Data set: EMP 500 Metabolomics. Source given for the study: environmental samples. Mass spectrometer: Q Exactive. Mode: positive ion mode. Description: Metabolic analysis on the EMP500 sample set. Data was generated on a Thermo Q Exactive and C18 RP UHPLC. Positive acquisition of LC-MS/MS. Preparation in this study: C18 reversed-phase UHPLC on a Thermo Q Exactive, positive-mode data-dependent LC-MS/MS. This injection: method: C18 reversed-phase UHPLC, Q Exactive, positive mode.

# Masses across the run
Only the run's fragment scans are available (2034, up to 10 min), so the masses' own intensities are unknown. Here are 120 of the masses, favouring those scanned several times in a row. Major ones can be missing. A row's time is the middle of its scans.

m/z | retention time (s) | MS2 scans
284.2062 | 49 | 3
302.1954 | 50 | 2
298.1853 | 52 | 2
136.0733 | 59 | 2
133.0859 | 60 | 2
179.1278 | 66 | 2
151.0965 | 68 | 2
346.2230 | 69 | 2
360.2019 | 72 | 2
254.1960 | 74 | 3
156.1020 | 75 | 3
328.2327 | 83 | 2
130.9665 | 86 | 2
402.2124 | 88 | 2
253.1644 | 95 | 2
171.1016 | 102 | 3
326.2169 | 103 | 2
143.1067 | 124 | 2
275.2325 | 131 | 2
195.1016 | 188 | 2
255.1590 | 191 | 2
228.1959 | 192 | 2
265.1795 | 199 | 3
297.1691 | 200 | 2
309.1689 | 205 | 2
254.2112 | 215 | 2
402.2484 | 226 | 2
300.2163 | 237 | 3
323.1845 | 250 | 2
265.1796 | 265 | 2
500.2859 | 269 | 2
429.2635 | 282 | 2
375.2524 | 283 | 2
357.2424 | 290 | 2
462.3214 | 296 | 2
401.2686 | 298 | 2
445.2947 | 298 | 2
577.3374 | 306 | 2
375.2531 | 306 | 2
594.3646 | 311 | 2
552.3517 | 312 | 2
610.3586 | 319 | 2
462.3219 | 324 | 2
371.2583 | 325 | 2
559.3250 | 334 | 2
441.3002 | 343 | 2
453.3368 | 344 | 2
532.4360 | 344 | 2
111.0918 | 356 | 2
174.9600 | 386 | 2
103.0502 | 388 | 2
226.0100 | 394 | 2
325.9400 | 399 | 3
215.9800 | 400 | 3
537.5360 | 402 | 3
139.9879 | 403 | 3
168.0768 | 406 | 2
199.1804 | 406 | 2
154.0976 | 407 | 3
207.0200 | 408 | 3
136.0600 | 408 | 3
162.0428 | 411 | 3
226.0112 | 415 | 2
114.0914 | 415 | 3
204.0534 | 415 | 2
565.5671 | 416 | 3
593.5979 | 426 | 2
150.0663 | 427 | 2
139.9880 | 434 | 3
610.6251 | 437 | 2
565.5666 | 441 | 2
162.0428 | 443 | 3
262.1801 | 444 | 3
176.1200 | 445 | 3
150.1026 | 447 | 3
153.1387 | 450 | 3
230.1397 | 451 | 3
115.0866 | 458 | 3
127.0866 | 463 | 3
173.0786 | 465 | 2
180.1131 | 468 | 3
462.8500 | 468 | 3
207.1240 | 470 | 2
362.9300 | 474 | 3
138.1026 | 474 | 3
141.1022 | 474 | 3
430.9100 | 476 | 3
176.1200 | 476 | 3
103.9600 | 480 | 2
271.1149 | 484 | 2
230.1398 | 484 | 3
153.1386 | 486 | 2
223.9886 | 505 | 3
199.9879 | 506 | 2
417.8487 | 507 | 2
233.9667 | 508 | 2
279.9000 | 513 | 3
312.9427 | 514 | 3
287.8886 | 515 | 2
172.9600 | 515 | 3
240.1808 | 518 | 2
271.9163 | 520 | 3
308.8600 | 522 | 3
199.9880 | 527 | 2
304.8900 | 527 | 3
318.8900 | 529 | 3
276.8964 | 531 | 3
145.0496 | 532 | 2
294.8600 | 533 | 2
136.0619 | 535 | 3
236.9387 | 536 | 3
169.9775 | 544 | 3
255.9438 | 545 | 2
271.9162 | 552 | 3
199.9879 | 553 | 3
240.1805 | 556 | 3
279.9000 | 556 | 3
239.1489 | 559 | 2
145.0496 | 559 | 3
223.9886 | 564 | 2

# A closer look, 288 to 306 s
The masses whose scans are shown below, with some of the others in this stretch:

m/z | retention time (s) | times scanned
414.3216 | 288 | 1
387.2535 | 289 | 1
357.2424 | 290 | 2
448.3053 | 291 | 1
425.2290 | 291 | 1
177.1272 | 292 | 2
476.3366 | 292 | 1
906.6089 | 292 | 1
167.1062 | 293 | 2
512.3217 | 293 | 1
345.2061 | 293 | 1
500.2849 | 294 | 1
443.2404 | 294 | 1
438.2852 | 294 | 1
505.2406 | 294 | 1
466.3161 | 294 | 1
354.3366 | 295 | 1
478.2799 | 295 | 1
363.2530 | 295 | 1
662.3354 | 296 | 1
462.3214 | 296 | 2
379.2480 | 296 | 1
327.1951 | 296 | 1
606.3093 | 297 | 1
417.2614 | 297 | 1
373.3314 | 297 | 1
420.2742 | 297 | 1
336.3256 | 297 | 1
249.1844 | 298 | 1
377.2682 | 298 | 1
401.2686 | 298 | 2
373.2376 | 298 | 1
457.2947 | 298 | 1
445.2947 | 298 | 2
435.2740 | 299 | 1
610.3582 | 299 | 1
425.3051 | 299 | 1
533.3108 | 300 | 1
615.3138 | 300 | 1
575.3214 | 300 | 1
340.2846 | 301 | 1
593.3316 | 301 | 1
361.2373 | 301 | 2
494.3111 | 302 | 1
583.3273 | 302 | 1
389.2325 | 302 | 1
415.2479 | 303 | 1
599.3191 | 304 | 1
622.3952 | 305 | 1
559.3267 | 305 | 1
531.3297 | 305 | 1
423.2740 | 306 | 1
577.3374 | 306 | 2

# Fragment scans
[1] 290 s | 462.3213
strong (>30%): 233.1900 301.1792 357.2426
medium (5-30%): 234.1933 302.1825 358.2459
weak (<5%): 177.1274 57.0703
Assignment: Ion formula probably C27H44NO5+. (p = 0.61).
Fragment ions:
  m/z 357.2426 C23H33O3+
  m/z 301.1792 C19H25O3+
  m/z 233.1900 C16H25O+
  m/z 177.1274 C12H17O+

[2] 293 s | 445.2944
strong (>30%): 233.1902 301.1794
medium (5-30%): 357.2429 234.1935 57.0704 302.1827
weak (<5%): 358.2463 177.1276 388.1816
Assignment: Ion formula probably C27H41O5+. This scan alone may not settle the call. (p = 0.67).
Possible structures for C27H40O5 [M+H]+ (probability):
  CC(C)CC=CC(C)C1CCC2C(=CC(=O)OC3(C)CCC(O)CC3=O)C(=O)CCC21C (24%)
  something else (76%)
Fragment ions:
  m/z 357.2429 C23H33O3+ (loss of C4H8O2)
  m/z 301.1794 C19H25O3+
  m/z 233.1902 C16H25O+
  m/z 57.0704 C4H9+

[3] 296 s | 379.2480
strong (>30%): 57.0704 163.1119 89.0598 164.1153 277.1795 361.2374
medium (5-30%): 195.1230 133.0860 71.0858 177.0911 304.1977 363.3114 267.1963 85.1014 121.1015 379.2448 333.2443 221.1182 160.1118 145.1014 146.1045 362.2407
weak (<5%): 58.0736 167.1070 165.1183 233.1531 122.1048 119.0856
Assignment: Composition C22H35O5+; not identified further. (p = 1.00).
Fragment ions:
  m/z 379.2448 precursor
  m/z 361.2374 C22H33O4+ (loss of H2O)
  m/z 333.2443 C21H33O3+ (loss of CH2O2)
  m/z 277.1795 C17H25O3+
  m/z 267.1963 C16H27O3+
  m/z 233.1531 C15H21O2+
  m/z 221.1182 C13H17O3+
  m/z 195.1230 C8H19O5+
  m/z 177.0911 C11H13O2+
  m/z 167.1070 C10H15O2+
  m/z 163.1119 C11H15O+
  m/z 145.1014 C11H13+
  m/z 121.1015 C9H13+
  m/z 85.1014 C6H13+
  m/z 71.0858 C5H11+
  m/z 57.0704 C4H9+

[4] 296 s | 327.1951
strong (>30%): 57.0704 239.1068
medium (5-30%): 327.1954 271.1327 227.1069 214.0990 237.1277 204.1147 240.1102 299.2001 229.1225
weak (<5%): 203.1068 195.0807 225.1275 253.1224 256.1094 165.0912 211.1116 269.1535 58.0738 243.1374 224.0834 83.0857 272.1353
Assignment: Composition C21H27O3+; not identified further. (p = 1.00).
Fragment ions:
  m/z 327.1954 precursor
  m/z 299.2001 C20H27O2+ (loss of CO)
  m/z 271.1327 C17H19O3+ (loss of C4H8)
  m/z 239.1068 C16H15O2+ (loss of C5H12O)
  m/z 237.1277 C17H17O+ (loss of C4H10O2)
  m/z 229.1225 C15H17O2+ (loss of C6H10O)
  m/z 227.1069 C15H15O2+
  m/z 214.0990 C14H14O2+•
  m/z 203.1068 C13H15O2+
  m/z 57.0704 C4H9+

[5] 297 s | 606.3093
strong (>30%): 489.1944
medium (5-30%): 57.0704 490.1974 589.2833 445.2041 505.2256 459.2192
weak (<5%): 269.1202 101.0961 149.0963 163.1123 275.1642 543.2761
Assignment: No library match. Formula: undetermined. Losses from the precursor: NH3 to 589.2833. Fragments with one fitting formula: 57.0704 C4H9+.

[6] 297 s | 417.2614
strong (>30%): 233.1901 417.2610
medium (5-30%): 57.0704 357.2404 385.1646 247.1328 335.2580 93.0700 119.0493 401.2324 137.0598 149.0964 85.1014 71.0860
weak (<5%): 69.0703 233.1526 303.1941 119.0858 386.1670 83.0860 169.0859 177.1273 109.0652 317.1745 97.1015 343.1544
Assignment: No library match. Tentative formulas, best first: C23H38NaO5+ 0.38; C25H37O5+ 0.20. Losses from the precursor: C2H4O2 to 357.2404. Fragments with one fitting formula: 149.0964 C10H13O+, 93.0700 C7H9+, 85.1014 C6H13+, 71.0860 C5H11+, 57.0704 C4H9+.

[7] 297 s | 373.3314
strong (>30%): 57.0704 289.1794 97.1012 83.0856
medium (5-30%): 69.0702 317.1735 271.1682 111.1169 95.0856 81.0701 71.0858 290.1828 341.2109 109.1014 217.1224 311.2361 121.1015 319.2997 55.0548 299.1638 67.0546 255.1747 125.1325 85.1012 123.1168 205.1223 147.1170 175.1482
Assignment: Composition C22H45O4+; not identified further. (p = 0.98).
Fragment ions:
  m/z 319.2997 C22H39O+ (loss of 3 H2O)
  m/z 175.1482 C13H19+
  m/z 147.1170 C11H15+
  m/z 125.1325 C9H17+
  m/z 123.1168 C9H15+
  m/z 121.1015 C9H13+
  m/z 111.1169 C8H15+
  m/z 109.1014 C8H13+
  m/z 97.1012 C7H13+
  m/z 95.0856 C7H11+
  m/z 85.1012 C6H13+
  m/z 83.0856 C6H11+
  m/z 81.0701 C6H9+
  m/z 71.0858 C5H11+
  m/z 69.0702 C5H9+
  m/z 67.0546 C5H7+
  m/z 57.0704 C4H9+
  m/z 55.0548 C4H7+

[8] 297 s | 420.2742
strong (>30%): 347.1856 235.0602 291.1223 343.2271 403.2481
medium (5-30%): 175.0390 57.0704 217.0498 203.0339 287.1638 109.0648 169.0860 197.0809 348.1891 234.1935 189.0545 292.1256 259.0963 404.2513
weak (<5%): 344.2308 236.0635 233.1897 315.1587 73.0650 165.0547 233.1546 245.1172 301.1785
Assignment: Ion C24H38NO5+, likely [M+NH4]+ of C24H34O5; structure open. (p = 0.99).
Fragment ions:
  m/z 403.2481 C24H35O5+ (loss of NH3)
  m/z 347.1856 C20H27O5+ (loss of C4H11N)
  m/z 343.2271 C22H31O3+ (loss of C2H7NO2)
  m/z 291.1223 C16H19O5+
  m/z 287.1638 C18H23O3+
  m/z 235.0602 C12H11O5+
  m/z 233.1897 C16H25O+
  m/z 217.0498 C12H9O4+
  m/z 203.0339 C11H7O4+
  m/z 197.0809 C10H13O4+
  m/z 189.0545 C11H9O3+
  m/z 175.0390 C10H7O3+
  m/z 169.0860 C9H13O3+
  m/z 109.0648 C7H9O+
  m/z 73.0650 C4H9O+
  m/z 57.0704 C4H9+

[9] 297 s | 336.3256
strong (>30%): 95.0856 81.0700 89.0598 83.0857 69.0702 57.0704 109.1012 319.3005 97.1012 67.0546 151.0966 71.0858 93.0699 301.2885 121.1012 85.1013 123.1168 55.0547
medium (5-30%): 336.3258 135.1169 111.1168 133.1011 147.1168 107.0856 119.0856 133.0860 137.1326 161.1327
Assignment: Ion formula probably C22H42NO+. (p = 0.87).
Fragment ions:
  m/z 336.3258 precursor
  m/z 319.3005 C22H39O+ (loss of NH3)
  m/z 301.2885 C22H37+ (loss of H2O + NH3)
  m/z 161.1327 C12H17+
  m/z 147.1168 C11H15+
  m/z 137.1326 C10H17+
  m/z 135.1169 C10H15+
  m/z 133.1011 C10H13+
  m/z 123.1168 C9H15+
  m/z 121.1012 C9H13+
  m/z 119.0856 C9H11+
  m/z 111.1168 C8H15+
  m/z 109.1012 C8H13+
  m/z 107.0856 C8H11+
  m/z 97.1012 C7H13+
  m/z 95.0856 C7H11+
  m/z 93.0699 C7H9+
  m/z 85.1013 C6H13+
  m/z 83.0857 C6H11+
  m/z 81.0700 C6H9+
  m/z 71.0858 C5H11+
  m/z 69.0702 C5H9+
  m/z 67.0546 C5H7+
  m/z 57.0704 C4H9+
  m/z 55.0547 C4H7+

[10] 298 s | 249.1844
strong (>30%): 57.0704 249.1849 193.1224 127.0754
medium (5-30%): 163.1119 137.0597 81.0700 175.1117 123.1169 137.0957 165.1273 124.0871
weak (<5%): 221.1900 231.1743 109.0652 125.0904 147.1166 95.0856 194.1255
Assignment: Composition C16H25O2+; not identified further. (p = 1.00).
Fragment ions:
  m/z 249.1849 precursor
  m/z 231.1743 C16H23O+ (loss of H2O)
  m/z 221.1900 C15H25O+ (loss of CO)
  m/z 193.1224 C12H17O2+ (loss of C4H8)
  m/z 175.1117 C12H15O+ (loss of C4H10O)
  m/z 165.1273 C11H17O+ (loss of C5H8O)
  m/z 163.1119 C11H15O+ (loss of C5H10O)
  m/z 137.0957 C9H13O+
  m/z 137.0597 C8H9O2+
  m/z 127.0754 C7H11O2+
  m/z 123.1169 C9H15+
  m/z 81.0700 C6H9+
  m/z 57.0704 C4H9+

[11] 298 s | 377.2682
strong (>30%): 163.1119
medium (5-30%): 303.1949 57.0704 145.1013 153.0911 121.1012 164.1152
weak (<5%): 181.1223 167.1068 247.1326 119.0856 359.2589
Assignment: Composition C23H37O4+; not identified further. (p = 0.99).
Fragment ions:
  m/z 303.1949 C19H27O3+ (loss of C4H10O)
  m/z 181.1223 C11H17O2+
  m/z 163.1119 C11H15O+
  m/z 153.0911 C9H13O2+
  m/z 145.1013 C11H13+
  m/z 121.1012 C9H13+
  m/z 57.0704 C4H9+

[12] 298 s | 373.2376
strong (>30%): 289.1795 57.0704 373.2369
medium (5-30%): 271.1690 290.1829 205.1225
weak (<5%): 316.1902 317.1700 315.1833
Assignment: Ion formula probably C23H33O4+. (p = 0.60).
Possible structures for C23H32O4 [M+H]+ (probability):
  CC(C)(C)C(=O)Oc1cc(O)cc2c1C1CCC3(C)C(O)CCC3C1CC2 (6%)
  CC(C)(C)C(=O)Oc1ccc2c(c1)CCC1C2CCC2(C)C(O)C(O)CC12 (5%)
  something else (89%)
Fragment ions:
  m/z 373.2369 precursor
  m/z 289.1795 C18H25O3+ (loss of C5H8O)
  m/z 271.1690 C18H23O2+
  m/z 205.1225 C13H17O2+
  m/z 57.0704 C4H9+

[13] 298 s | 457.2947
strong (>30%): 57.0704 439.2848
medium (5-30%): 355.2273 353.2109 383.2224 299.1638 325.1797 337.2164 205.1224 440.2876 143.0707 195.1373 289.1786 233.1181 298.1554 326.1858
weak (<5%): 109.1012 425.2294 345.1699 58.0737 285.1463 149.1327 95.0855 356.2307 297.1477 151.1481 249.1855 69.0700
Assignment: Composition C28H41O5+; not identified further. (p = 0.98).
Fragment ions:
  m/z 439.2848 C28H39O4+ (loss of H2O)
  m/z 383.2224 C24H31O4+ (loss of C4H10O)
  m/z 355.2273 C23H31O3+
  m/z 353.2109 C23H29O3+
  m/z 337.2164 C23H29O2+
  m/z 325.1797 C21H25O3+
  m/z 299.1638 C19H23O3+
  m/z 289.1786 C18H25O3+
  m/z 233.1181 C14H17O3+
  m/z 205.1224 C13H17O2+
  m/z 195.1373 C12H19O2+
  m/z 143.0707 C7H11O3+
  m/z 109.1012 C8H13+
  m/z 57.0704 C4H9+

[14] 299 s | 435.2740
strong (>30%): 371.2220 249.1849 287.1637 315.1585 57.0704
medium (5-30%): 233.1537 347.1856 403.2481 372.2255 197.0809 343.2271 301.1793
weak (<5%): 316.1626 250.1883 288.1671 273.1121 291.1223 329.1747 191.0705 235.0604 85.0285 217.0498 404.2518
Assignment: Ion C25H39O6+, likely [M+H]+ of C25H38O6; structure open. (p = 0.89).
Fragment ions:
  m/z 403.2481 C24H35O5+ (loss of CH4O)
  m/z 371.2220 C23H31O4+
  m/z 347.1856 C20H27O5+ (loss of C5H12O)
  m/z 343.2271 C22H31O3+ (loss of C3H8O3)
  m/z 301.1793 C19H25O3+
  m/z 287.1637 C18H23O3+
  m/z 249.1849 C16H25O2+
  m/z 233.1537 C15H21O2+
  m/z 197.0809 C10H13O4+
  m/z 57.0704 C4H9+

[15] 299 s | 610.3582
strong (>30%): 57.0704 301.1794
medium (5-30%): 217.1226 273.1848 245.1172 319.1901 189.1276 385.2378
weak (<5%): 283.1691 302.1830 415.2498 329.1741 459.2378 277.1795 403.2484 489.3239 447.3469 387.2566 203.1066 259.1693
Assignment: Ion formula probably C32H52NO10+. Another ion of the same compound would help confirm this. (p = 0.85).
Fragment ions:
  m/z 385.2378 C24H33O4+
  m/z 319.1901 C19H27O4+
  m/z 301.1794 C19H25O3+
  m/z 283.1691 C19H23O2+
  m/z 273.1848 C18H25O2+
  m/z 245.1172 C15H17O3+
  m/z 217.1226 C14H17O2+
  m/z 189.1276 C13H17O+
  m/z 57.0704 C4H9+

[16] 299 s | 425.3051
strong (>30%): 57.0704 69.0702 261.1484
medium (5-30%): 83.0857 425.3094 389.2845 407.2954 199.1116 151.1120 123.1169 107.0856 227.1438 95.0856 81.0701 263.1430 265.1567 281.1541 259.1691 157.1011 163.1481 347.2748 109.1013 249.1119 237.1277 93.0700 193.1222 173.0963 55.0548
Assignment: Ion formula probably C28H41O3+. (p = 0.84).
Fragment ions:
  m/z 425.3094 precursor
  m/z 407.2954 C28H39O2+ (loss of H2O)
  m/z 389.2845 C28H37O+ (loss of 2 H2O)
  m/z 347.2748 C26H35+ (loss of C2H6O3)
  m/z 281.1541 C19H21O2+
  m/z 261.1484 C16H21O3+
  m/z 259.1691 C17H23O2+
  m/z 237.1277 C17H17O+
  m/z 227.1438 C16H19O+
  m/z 199.1116 C14H15O+
  m/z 193.1222 C12H17O2+
  m/z 173.0963 C12H13O+
  m/z 163.1481 C12H19+
  m/z 157.1011 C12H13+
  m/z 151.1120 C10H15O+
  m/z 123.1169 C9H15+
  m/z 109.1013 C8H13+
  m/z 107.0856 C8H11+
  m/z 95.0856 C7H11+
  m/z 93.0700 C7H9+
  m/z 83.0857 C6H11+
  m/z 81.0701 C6H9+
  m/z 69.0702 C5H9+
  m/z 57.0704 C4H9+
  m/z 55.0548 C4H7+

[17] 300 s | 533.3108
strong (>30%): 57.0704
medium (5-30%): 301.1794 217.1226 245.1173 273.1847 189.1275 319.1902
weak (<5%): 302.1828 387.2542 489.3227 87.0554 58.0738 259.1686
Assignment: Ion formula probably C30H45O8+. (p = 0.69).
Fragment ions:
  m/z 319.1902 C19H27O4+
  m/z 301.1794 C19H25O3+
  m/z 273.1847 C18H25O2+
  m/z 245.1173 C15H17O3+
  m/z 217.1226 C14H17O2+
  m/z 189.1275 C13H17O+
  m/z 57.0704 C4H9+

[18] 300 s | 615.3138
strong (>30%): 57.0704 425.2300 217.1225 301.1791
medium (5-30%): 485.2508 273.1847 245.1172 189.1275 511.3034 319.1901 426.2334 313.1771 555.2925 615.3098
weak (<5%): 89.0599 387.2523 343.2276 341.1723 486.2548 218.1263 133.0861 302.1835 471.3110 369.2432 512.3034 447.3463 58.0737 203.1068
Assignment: Ion C32H48NaO10+, likely [M+Na]+ of C32H48O10; structure open. (p = 0.82).
Fragment ions:
  m/z 615.3098 precursor
  m/z 555.2925 C30H44NaO8+ (loss of C2H4O2)
  m/z 485.2508 C26H38NaO7+
  m/z 343.2276 C22H31O3+
  m/z 313.1771 C18H26NaO3+
  m/z 273.1847 C18H25O2+
  m/z 245.1172 C15H17O3+
  m/z 217.1225 C14H17O2+
  m/z 189.1275 C13H17O+
  m/z 89.0599 C4H9O2+
  m/z 57.0704 C4H9+

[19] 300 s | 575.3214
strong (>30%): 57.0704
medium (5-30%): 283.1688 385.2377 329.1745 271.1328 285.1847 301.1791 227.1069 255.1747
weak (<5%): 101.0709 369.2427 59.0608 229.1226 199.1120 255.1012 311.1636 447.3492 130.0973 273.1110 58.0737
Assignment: Ion formula probably C32H47O9+. (p = 0.79).
Fragment ions:
  m/z 385.2377 C24H33O4+
  m/z 329.1745 C20H25O4+
  m/z 301.1791 C19H25O3+
  m/z 285.1847 C19H25O2+
  m/z 283.1688 C19H23O2+
  m/z 271.1328 C17H19O3+
  m/z 255.1747 C18H23O+
  m/z 227.1069 C15H15O2+
  m/z 57.0704 C4H9+

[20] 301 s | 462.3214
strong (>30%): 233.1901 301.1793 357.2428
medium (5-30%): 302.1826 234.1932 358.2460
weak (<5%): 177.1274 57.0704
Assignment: Ion formula probably C27H44NO5+. (p = 0.61).
Fragment ions:
  m/z 357.2428 C23H33O3+
  m/z 301.1793 C19H25O3+
  m/z 233.1901 C16H25O+
  m/z 177.1274 C12H17O+
  m/z 57.0704 C4H9+

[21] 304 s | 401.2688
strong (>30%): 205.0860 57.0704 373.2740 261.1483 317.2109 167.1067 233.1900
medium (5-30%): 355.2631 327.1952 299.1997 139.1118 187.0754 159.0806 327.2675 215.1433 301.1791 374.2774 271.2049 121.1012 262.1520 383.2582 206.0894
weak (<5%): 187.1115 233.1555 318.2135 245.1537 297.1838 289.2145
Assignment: Composition C25H37O4+; not identified further. (p = 0.99).
Fragment ions:
  m/z 383.2582 C25H35O3+ (loss of H2O)
  m/z 373.2740 C24H37O3+ (loss of CO)
  m/z 355.2631 C24H35O2+ (loss of CH2O2)
  m/z 327.2675 C23H35O+ (loss of C2H2O3)
  m/z 327.1952 C21H27O3+ (loss of C4H10O)
  m/z 317.2109 C20H29O3+ (loss of C5H8O)
  m/z 301.1791 C19H25O3+
  m/z 299.1997 C20H27O2+
  m/z 271.2049 C19H27O+
  m/z 261.1483 C16H21O3+
  m/z 233.1900 C16H25O+
  m/z 215.1433 C15H19O+
  m/z 205.0860 C12H13O3+
  m/z 187.1115 C13H15O+
  m/z 187.0754 C12H11O2+
  m/z 167.1067 C10H15O2+
  m/z 159.0806 C11H11O+
  m/z 139.1118 C9H15O+
  m/z 121.1012 C9H13+
  m/z 57.0704 C4H9+

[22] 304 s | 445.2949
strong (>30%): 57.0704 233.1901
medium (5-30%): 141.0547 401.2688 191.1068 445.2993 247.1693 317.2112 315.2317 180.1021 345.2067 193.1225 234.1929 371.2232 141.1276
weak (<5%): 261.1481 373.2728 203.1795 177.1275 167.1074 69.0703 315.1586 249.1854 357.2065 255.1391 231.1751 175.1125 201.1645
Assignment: Composition C27H41O5+; not identified further. (p = 0.94).
Fragment ions:
  m/z 445.2993 precursor
  m/z 401.2688 C25H37O4+ (loss of C2H4O)
  m/z 373.2728 C24H37O3+ (loss of C3H4O2)
  m/z 371.2232 C23H31O4+ (loss of C4H10O)
  m/z 357.2065 C22H29O4+ (loss of C5H12O)
  m/z 345.2067 C21H29O4+
  m/z 317.2112 C20H29O3+
  m/z 315.2317 C21H31O2+
  m/z 315.1586 C19H23O4+
  m/z 261.1481 C16H21O3+
  m/z 249.1854 C16H25O2+
  m/z 247.1693 C16H23O2+
  m/z 233.1901 C16H25O+
  m/z 203.1795 C15H23+
  m/z 193.1225 C12H17O2+
  m/z 191.1068 C12H15O2+
  m/z 177.1275 C12H17O+
  m/z 167.1074 C10H15O2+
  m/z 141.1276 C9H17O+
  m/z 141.0547 C7H9O3+
  m/z 69.0703 C5H9+
  m/z 57.0704 C4H9+

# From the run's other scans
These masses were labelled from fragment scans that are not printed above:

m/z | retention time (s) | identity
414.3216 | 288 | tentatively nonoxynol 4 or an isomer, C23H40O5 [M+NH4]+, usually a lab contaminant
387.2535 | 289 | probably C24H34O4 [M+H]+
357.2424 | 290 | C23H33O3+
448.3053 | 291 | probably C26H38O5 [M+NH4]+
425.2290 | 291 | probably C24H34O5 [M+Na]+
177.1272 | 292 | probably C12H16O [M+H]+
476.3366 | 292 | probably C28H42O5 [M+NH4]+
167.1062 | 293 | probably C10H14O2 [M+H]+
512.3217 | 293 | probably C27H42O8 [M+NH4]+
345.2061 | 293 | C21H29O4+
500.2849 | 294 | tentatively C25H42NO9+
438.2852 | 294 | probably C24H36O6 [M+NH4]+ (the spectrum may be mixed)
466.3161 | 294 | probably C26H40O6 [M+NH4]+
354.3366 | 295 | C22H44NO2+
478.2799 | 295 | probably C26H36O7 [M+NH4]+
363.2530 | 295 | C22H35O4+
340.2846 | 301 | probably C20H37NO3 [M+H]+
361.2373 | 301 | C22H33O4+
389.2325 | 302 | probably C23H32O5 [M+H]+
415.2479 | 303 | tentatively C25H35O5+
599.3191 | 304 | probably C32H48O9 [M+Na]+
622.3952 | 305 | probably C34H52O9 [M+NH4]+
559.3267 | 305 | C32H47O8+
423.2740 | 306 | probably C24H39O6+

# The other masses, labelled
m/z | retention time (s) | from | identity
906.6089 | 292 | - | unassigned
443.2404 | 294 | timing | probably [M+Na]+ of the molecule that gives 438.2852 (C24H36O6)
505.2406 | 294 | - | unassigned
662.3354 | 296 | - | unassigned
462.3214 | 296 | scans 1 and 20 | tentatively C27H44NO5+
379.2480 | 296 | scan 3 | C22H35O5+
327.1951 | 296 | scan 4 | C21H27O3+
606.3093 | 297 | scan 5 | unassigned
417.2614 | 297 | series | probably an ethoxylated polymer, in a series 44.026 Da apart in neutral mass
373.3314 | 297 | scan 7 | C22H45O4+
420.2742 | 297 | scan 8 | probably C24H34O5 [M+NH4]+
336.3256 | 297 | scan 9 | tentatively C22H42NO+
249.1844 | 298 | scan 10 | C16H25O2+
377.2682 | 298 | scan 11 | C23H37O4+
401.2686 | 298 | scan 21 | C25H37O4+
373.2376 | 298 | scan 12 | tentatively C23H33O4+, in a PEG-type series, so probably a contaminant
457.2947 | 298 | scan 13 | C28H41O5+
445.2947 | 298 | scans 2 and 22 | tentatively C27H41O5+
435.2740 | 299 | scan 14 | probably C25H38O6 [M+H]+
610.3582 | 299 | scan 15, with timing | probably [M+NH4]+ of the molecule that gives 615.3138 (C32H48O10)
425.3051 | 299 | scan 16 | tentatively C28H41O3+
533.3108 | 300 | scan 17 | tentatively C30H45O8+
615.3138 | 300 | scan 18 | probably C32H48O10 [M+Na]+
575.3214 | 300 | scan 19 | tentatively C32H47O9+
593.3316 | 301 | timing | probably [M+H]+ of the molecule that gives 615.3138 (C32H48O10)
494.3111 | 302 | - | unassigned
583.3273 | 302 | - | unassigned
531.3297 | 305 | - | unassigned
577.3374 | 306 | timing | probably [M+H]+ of the molecule that gives 599.3191 (C32H48O9)

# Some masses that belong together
- At 294 s, 2 masses probably come from one molecule, C24H36O6: 438.2852 [M+NH4]+ and 443.2404 [M+Na]+.
- At 300 s, 3 masses probably come from one molecule, C32H48O10: 615.3138 [M+Na]+, 593.3316 [M+H]+ and 610.3582 [M+NH4]+.
- At 304 s, 2 masses probably come from one molecule, C32H48O9: 599.3191 [M+Na]+ and 577.3374 [M+H]+.